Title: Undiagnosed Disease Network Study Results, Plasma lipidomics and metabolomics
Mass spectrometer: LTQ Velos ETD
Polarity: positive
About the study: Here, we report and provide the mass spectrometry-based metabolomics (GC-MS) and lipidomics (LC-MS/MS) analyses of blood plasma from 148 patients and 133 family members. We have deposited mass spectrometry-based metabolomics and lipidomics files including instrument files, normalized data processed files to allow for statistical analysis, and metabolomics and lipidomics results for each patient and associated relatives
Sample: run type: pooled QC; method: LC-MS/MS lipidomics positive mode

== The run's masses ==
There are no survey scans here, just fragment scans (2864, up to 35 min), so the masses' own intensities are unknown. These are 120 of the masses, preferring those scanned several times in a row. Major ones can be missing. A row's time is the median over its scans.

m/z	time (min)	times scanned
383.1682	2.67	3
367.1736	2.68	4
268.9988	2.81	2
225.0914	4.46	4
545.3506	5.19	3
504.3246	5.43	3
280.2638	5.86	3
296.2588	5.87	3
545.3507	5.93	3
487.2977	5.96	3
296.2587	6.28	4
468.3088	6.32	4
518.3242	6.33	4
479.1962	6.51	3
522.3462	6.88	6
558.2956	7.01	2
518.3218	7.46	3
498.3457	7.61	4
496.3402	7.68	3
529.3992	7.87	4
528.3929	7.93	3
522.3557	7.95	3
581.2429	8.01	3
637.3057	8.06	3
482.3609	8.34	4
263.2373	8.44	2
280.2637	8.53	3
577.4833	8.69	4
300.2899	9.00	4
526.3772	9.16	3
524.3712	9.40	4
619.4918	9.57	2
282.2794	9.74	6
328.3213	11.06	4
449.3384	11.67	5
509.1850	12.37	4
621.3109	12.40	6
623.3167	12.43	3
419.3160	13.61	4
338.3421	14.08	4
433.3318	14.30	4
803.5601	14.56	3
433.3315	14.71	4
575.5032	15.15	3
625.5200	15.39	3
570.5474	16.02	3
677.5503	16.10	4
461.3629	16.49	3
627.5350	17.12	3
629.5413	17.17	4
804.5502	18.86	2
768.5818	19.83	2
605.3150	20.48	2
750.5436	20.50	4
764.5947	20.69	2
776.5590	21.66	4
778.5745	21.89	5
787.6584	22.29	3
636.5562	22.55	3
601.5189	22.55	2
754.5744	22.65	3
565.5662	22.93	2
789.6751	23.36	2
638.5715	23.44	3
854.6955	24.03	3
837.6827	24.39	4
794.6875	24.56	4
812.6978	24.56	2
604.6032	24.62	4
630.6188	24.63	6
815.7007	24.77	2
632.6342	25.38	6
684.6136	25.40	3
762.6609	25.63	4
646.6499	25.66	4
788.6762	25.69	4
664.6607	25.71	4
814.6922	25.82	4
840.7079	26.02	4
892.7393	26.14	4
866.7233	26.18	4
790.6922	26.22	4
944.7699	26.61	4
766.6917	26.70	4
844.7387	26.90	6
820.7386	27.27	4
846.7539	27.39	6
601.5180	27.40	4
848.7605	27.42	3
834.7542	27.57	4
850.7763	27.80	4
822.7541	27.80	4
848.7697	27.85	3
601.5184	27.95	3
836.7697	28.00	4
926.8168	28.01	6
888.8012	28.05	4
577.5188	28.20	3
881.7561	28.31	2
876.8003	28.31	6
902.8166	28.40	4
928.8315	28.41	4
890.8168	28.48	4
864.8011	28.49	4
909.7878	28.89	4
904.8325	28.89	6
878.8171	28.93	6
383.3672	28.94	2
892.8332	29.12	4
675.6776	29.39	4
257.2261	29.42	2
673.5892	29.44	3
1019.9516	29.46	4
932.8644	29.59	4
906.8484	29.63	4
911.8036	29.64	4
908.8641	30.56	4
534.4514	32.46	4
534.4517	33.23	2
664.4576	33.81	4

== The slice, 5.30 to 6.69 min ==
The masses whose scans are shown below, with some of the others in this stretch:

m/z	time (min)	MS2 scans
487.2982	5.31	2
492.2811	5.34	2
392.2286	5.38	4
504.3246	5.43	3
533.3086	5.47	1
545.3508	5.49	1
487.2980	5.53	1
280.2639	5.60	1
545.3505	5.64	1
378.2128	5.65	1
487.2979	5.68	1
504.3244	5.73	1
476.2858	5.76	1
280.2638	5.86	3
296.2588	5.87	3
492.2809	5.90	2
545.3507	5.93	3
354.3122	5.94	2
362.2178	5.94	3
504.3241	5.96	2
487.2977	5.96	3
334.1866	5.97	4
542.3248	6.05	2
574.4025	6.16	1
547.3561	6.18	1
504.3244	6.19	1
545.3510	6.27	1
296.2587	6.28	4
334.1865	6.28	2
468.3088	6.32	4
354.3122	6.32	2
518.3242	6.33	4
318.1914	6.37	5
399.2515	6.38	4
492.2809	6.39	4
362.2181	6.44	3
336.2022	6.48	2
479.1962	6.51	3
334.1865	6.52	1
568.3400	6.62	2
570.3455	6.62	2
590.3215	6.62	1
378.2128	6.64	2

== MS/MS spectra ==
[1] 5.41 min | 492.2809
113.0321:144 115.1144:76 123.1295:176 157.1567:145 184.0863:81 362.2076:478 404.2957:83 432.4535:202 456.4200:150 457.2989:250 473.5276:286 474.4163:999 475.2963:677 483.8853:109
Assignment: Composition C23H42NO10+; not identified further. A better scan would help confirm this.

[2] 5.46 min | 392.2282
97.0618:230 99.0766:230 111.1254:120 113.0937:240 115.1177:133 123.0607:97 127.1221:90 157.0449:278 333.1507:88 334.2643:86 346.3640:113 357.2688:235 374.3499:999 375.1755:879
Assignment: Ion formula probably C18H34NO8+. A better scan would help confirm this. Some main peaks are unassigned, so the spectrum may be mixed.

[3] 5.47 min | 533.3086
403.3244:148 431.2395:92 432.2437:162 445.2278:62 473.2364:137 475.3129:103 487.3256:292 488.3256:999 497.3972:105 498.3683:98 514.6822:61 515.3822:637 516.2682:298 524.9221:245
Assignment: Ion formula probably C28H46NaO8+. Some main peaks are unassigned, so the spectrum may be mixed.

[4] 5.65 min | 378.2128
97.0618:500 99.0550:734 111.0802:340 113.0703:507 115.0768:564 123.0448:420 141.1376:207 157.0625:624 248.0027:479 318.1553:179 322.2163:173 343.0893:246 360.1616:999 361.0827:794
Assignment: Low-mass fragments fit 123.0448 C7H7O2+, 111.0802 C7H11O+, 99.0550 C4H7N2O+.

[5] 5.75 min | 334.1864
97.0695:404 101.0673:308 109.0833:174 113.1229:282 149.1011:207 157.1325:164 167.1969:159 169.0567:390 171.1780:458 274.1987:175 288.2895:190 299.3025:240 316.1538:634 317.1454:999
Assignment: Composition C15H28NO7+; not identified further. A better scan would help confirm this.

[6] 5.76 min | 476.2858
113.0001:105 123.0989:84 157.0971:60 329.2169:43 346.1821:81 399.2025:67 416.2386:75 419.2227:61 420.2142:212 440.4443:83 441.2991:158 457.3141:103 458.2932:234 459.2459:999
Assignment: Ion formula probably C23H42NO9+. A better scan would help confirm this.

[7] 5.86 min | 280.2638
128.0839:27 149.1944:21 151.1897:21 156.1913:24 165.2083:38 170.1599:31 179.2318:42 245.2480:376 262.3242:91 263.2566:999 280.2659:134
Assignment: Composition C18H34NO+; not identified further. A better scan would help confirm this. Some main peaks are unassigned, so the spectrum may be mixed.

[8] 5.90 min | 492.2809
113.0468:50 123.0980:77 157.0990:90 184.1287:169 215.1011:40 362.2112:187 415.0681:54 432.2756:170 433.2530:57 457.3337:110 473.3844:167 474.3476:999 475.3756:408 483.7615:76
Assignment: Composition C23H42NO10+; not identified further. A better scan would help confirm this.

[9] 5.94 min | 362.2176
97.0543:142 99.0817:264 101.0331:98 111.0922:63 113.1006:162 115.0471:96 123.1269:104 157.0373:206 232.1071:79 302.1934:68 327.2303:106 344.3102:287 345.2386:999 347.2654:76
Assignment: Composition C17H32NO7+; not identified further. A better scan would help confirm this.

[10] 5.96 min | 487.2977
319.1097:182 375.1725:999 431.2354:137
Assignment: [M+H]+ of C29H43O4P; best candidate, uncertain: CC(C)(C)c1cc2c(c(C(C)(C)C)c1)OP(=O)(O)Oc1c(cc(C(C)(C)C)cc1C(C)(C)C)C2. Confidence 0.53.
Peaks: 431.2354 C25H36O4P+; 375.1725 C21H28O4P+; 319.1097 C17H20O4P+
Chance of each structure for C29H43O4P [M+H]+: 0.53 CC(C)(C)c1cc2c(c(C(C)(C)C)c1)OP(=O)(O)Oc1c(cc(C(C)(C)C)cc1C(C)(C)C)C2; 0.04 CC(C)(C)c1ccc2c(C(C)(C)C)c1Cc1c(C(C)(C)C)ccc(c1C(C)(C)C)OP(=O)(O)O2; 0.04 COP1(=O)Oc2c(cc(C(C)(C)C)cc2C(C)(C)C)-c2cc(C(C)(C)C)cc(C(C)(C)C)c2O1; 0.04 CC(C)(C)c1cc2c(c(C(C)(C)C)c1)Cc1c(cc(C(C)(C)C)cc1C(C)(C)C)OP(=O)(O)O2; 0.35 other

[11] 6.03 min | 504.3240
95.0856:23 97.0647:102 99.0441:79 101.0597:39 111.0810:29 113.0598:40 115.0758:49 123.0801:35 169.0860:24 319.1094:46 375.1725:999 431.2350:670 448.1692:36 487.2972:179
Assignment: Appears at about the same time as scan 10, and together they fit one molecule, C29H43O4P, as [M+H]+ there and [M+NH4]+ here. The ion is then C29H47NO4P+.
Peaks: 487.2972 C29H44O4P+; 431.2350 C25H36O4P+; 375.1725 C21H28O4P+; 319.1094 C17H20O4P+; 97.0647 C6H9O+
Chance of each structure for C29H43O4P [M+NH4]+: 0.47 CC(C)(C)c1cc2c(c(C(C)(C)C)c1)OP(=O)(O)Oc1c(cc(C(C)(C)C)cc1C(C)(C)C)C2; 0.53 other

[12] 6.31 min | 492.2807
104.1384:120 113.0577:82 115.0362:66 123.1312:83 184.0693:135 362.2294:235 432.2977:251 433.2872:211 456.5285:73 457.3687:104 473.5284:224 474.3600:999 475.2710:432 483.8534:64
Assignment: Composition C23H42NO10+; not identified further. A better scan would help confirm this.

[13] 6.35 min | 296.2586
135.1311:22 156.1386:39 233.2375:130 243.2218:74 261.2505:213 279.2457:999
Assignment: Ion formula probably C18H34NO2+. A better scan would help confirm this. Some main peaks are unassigned, so the spectrum may be mixed.

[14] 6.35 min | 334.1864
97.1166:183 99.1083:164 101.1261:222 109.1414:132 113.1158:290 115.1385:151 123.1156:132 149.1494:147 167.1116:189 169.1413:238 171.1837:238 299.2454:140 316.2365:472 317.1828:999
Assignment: Composition C15H28NO7+; not identified further. A better scan would help confirm this.

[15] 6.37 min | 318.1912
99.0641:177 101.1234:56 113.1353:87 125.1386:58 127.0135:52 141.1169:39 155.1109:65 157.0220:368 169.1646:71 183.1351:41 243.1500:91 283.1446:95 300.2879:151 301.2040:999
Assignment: Composition C15H28NO6+; not identified further. A better scan would help confirm this.

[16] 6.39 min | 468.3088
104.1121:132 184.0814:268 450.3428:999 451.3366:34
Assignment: Composition C22H47NO7P+; not identified further. A better scan would help confirm this. Some main peaks are unassigned, so the spectrum may be mixed.

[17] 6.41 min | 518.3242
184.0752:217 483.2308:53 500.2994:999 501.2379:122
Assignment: Ion formula probably C26H49NO7P+. Some main peaks are unassigned, so the spectrum may be mixed.

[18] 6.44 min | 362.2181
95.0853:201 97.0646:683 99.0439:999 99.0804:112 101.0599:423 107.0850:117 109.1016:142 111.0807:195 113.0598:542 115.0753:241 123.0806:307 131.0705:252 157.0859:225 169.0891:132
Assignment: C17H32NO7+; most likely C17H28O7 as [M+NH4]+. No structure assigned. Confidence 0.79.
Peaks: 169.0891 C12H11N+•; 157.0859 C8H13O3+; 131.0705 C6H11O3+; 123.0806 C8H11O+; 115.0753 C6H11O2+; 113.0598 C6H9O2+; 111.0807 C7H11O+; 109.1016 C8H13+; 107.0850 C8H11+; 101.0599 C5H9O2+; 99.0804 C6H11O+; 99.0439 C5H7O2+; 97.0646 C6H9O+; 95.0853 C7H11+

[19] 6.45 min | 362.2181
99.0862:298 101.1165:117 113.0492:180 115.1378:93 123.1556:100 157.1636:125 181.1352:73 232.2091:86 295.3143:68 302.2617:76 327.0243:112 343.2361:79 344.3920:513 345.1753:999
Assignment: Composition C17H32NO7+; not identified further. A better scan would help confirm this.

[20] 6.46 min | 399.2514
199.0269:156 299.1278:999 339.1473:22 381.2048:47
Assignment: Composition C18H40O7P+; not identified further. A better scan would help confirm this.

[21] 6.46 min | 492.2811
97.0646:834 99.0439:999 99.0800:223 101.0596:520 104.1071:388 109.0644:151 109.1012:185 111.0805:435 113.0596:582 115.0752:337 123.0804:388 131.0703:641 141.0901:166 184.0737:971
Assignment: Low-mass fragments fit 131.0703 C6H11O3+, 123.0804 C8H11O+, 115.0752 C6H11O2+, 113.0596 C6H9O2+, 111.0805 C7H11O+, 109.1012 C8H13+, 104.1071 C5H14NO+, 101.0596 C5H9O2+, 99.0439 C5H7O2+, 97.0646 C6H9O+.

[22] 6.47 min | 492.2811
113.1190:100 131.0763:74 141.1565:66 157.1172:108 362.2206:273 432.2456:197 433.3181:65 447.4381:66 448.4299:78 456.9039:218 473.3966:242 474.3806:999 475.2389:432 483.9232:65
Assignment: Ion formula probably C23H42NO10+. A better scan would help confirm this.

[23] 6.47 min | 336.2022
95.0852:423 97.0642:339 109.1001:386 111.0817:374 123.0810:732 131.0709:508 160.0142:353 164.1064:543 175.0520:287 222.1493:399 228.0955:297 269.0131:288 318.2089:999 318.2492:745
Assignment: Ion formula probably C15H30NO7+. This ion alone may not settle the call.

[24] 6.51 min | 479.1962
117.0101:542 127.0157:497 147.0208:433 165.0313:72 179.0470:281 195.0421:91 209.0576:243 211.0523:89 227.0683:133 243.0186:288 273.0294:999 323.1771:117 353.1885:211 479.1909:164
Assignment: C21H37O8P2+; most likely C21H36O8P2 as [M+H]+. No structure assigned. Confidence 0.81.
Peaks: 479.1909 C21H37O8P2+ precursor; 353.1885 C19H30O4P+; 323.1771 C18H28O3P+; 273.0294 C7H15O7P2+; 243.0186 C6H13O6P2+; 211.0523 C10H12O3P+; 209.0576 C7H14O5P+; 195.0421 C6H12O5P+; 179.0470 C6H12O4P+; 165.0313 C5H10O4P+; 147.0208 C5H8O3P+; 127.0157 C2H8O4P+
Chance of each structure for C21H36O8P2 [M+H]+: 0.13 COP(=O)(OC)OCC1(CO)COP(Oc2ccc(C(C)(C)C)cc2C(C)(C)C)OC1 (in silico); 0.87 other

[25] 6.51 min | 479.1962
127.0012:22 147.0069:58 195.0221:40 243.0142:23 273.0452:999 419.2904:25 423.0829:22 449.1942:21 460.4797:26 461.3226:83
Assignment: C21H37O8P2+; most likely C21H36O8P2 as [M+H]+. No structure assigned. A better scan would help confirm this. Confidence 0.75.
Peaks: 273.0452 C11H15O4P2+
Chance of each structure for C21H36O8P2 [M+H]+: 0.10 COP(=O)(OC)OCC1(CO)COP(Oc2ccc(C(C)(C)C)cc2C(C)(C)C)OC1 (in silico); 0.90 other

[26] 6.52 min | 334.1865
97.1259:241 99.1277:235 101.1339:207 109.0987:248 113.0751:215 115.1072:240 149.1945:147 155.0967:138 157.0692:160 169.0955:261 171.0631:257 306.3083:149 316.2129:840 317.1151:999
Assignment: Ion formula probably C15H28NO7+. A better scan would help confirm this.

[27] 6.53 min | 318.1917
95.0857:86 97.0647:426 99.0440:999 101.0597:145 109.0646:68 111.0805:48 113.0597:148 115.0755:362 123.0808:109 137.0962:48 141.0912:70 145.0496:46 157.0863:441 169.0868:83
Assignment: C15H28NO6+; most likely C15H24O6 as [M+NH4]+. No structure assigned. Confidence 0.88.
Peaks: 169.0868 C9H13O3+; 157.0863 C8H13O3+; 145.0496 C6H9O4+; 141.0912 C8H13O2+; 137.0962 C9H13O+; 123.0808 C8H11O+; 115.0755 C6H11O2+; 113.0597 C6H9O2+; 111.0805 C7H11O+; 109.0646 C7H9O+; 101.0597 C5H9O2+; 99.0440 C5H7O2+; 97.0647 C6H9O+; 95.0857 C7H11+
Chance of each structure for C15H24O6 [M+NH4]+: 0.11 CC=COC1C(C2COC(C)(C)O2)OC2OC(C)(C)OC21; 0.89 other

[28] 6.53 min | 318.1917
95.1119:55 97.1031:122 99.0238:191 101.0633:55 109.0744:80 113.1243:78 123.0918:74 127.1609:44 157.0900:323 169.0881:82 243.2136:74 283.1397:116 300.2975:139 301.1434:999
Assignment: Ion formula probably C15H28NO6+. A better scan would help confirm this. Some main peaks are unassigned, so the spectrum may be mixed.

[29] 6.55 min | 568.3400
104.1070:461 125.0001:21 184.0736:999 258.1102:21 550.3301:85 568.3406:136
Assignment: Level 3: LPC 22:6 | C30H50NO7P | [M+H]+.
Peaks: 568.3406 C30H51NO7P+ precursor; 550.3301 C30H49NO6P+; 184.0736 C5H15NO4P+; 104.1070 C5H14NO+

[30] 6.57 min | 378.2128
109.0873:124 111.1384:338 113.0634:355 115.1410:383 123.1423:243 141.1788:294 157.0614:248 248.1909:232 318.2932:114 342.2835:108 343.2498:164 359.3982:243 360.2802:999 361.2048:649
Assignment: Low-mass fragments fit 157.0614 C6H9N2O3+.

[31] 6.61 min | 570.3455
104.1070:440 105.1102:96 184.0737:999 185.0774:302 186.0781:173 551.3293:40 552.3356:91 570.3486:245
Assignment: Probably LPC 22:6, C30H50NO7P, as [M+H]+. The selected precursor is its M+2 isotope peak. Confidence 0.71.

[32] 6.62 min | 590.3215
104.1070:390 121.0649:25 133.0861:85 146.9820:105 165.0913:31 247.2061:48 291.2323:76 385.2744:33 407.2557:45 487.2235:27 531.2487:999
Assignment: Appears at about the same time as scan 29, and together they fit one molecule, C30H50NO7P, as [M+H]+ there and [M+Na]+ here. Tentatively the lipid LPC 22:6 (C30H50NO7P, [M+Na]+). Confidence 0.64.
Peaks: 531.2487 C27H41NaO7P+; 291.2323 C19H31O2+; 247.2061 C17H27O+; 146.9820 C2H5NaO4P+; 104.1070 C5H14NO+

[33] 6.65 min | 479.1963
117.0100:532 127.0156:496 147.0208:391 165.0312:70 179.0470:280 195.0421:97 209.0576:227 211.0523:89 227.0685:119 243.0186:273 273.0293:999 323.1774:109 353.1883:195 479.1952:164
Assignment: C21H37O8P2+; most likely C21H36O8P2 as [M+H]+. No structure assigned. Confidence 0.81.
Peaks: 479.1952 C21H37O8P2+ precursor; 353.1883 C19H30O4P+; 323.1774 C18H28O3P+; 273.0293 C7H15O7P2+; 243.0186 C6H13O6P2+; 211.0523 C10H12O3P+; 209.0576 C7H14O5P+; 195.0421 C6H12O5P+; 179.0470 C6H12O4P+; 165.0312 C5H10O4P+; 147.0208 C5H8O3P+; 127.0156 C2H8O4P+
Chance of each structure for C21H36O8P2 [M+H]+: 0.13 COP(=O)(OC)OCC1(CO)COP(Oc2ccc(C(C)(C)C)cc2C(C)(C)C)OC1 (in silico); 0.87 other

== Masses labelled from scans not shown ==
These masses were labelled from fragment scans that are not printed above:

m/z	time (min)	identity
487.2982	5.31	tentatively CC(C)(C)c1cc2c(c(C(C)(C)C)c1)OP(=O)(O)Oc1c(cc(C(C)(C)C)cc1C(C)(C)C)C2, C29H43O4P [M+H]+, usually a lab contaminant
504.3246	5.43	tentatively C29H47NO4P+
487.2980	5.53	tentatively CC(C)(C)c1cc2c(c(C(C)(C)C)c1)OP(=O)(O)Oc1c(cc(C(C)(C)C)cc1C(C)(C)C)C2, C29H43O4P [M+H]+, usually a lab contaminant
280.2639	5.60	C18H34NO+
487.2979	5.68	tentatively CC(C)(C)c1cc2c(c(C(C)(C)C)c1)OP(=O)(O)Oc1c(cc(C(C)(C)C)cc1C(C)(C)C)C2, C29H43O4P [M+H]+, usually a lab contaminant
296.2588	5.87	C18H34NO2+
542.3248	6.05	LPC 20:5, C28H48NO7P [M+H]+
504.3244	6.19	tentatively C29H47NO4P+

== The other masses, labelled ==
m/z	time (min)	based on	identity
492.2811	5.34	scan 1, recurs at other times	probably C23H42NO10+ (perhaps background, or a peak's tail)
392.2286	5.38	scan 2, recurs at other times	tentatively C18H34NO8+ (the spectrum may be mixed) (perhaps background, or a peak's tail)
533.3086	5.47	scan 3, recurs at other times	tentatively C28H46NaO8+ (the spectrum may be mixed) (perhaps background, or a peak's tail)
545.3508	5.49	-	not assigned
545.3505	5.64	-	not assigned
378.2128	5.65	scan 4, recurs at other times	not assigned (perhaps background, or a peak's tail)
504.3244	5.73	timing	probably [M+NH4]+ of the molecule that gives 487.2979 (C29H43O4P), usually a lab contaminant
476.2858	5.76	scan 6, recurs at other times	tentatively C23H42NO9+ (perhaps background, or a peak's tail)
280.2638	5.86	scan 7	probably C18H34NO+ (the spectrum may be mixed)
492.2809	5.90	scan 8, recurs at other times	probably C23H42NO10+ (perhaps background, or a peak's tail)
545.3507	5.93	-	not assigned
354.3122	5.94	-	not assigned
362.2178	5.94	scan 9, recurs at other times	probably C17H32NO7+ (perhaps background, or a peak's tail)
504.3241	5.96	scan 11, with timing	probably [M+NH4]+ of the molecule that gives 487.2977 (C29H43O4P), usually a lab contaminant
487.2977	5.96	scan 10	tentatively CC(C)(C)c1cc2c(c(C(C)(C)C)c1)OP(=O)(O)Oc1c(cc(C(C)(C)C)cc1C(C)(C)C)C2, C29H43O4P [M+H]+, usually a lab contaminant
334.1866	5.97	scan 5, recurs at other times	probably C15H28NO7+ (perhaps background, or a peak's tail)
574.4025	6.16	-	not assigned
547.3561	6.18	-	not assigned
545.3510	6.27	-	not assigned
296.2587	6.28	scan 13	tentatively C18H34NO2+ (the spectrum may be mixed)
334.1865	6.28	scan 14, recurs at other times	probably C15H28NO7+ (perhaps background, or a peak's tail)
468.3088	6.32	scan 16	probably C22H47NO7P+ (the spectrum may be mixed)
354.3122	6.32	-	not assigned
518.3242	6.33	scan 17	tentatively C26H49NO7P+ (the spectrum may be mixed)
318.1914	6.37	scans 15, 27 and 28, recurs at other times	probably C15H24O6 [M+NH4]+ (perhaps background, or a peak's tail)
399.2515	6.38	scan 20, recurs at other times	probably C18H40O7P+ (perhaps background, or a peak's tail)
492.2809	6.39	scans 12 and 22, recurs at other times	probably C23H42NO10+ (perhaps background, or a peak's tail)
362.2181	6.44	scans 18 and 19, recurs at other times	probably C17H28O7 [M+NH4]+ (perhaps background, or a peak's tail)
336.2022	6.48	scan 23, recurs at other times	tentatively C15H30NO7+ (perhaps background, or a peak's tail)
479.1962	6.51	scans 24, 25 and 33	probably C21H36O8P2 [M+H]+
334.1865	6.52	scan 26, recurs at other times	tentatively C15H28NO7+ (perhaps background, or a peak's tail)
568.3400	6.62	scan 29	LPC 22:6, C30H50NO7P [M+H]+
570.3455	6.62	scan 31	perhaps an isotope peak of C30H51NO7P+
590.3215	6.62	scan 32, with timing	probably [M+Na]+ of the molecule that gives 568.3400 (LPC 22:6)
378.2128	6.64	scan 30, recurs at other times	not assigned (perhaps background, or a peak's tail)

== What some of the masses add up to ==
- At 5.68 min, 2 masses probably come from one molecule, tentatively CC(C)(C)c1cc2c(c(C(C)(C)C)c1)OP(=O)(O)Oc1c(cc(C(C)(C)C)cc1C(C)(C)C)C2 (C29H43O4P), usually a lab contaminant: 487.2979 [M+H]+ and 504.3244 [M+NH4]+.
- At 5.96 min, 2 masses probably come from one molecule, tentatively CC(C)(C)c1cc2c(c(C(C)(C)C)c1)OP(=O)(O)Oc1c(cc(C(C)(C)C)cc1C(C)(C)C)C2 (C29H43O4P), usually a lab contaminant: 487.2977 [M+H]+ and 504.3241 [M+NH4]+.
- At 6.62 min, 2 masses probably come from one molecule, LPC 22:6 (C30H50NO7P): 568.3400 [M+H]+ and 590.3215 [M+Na]+.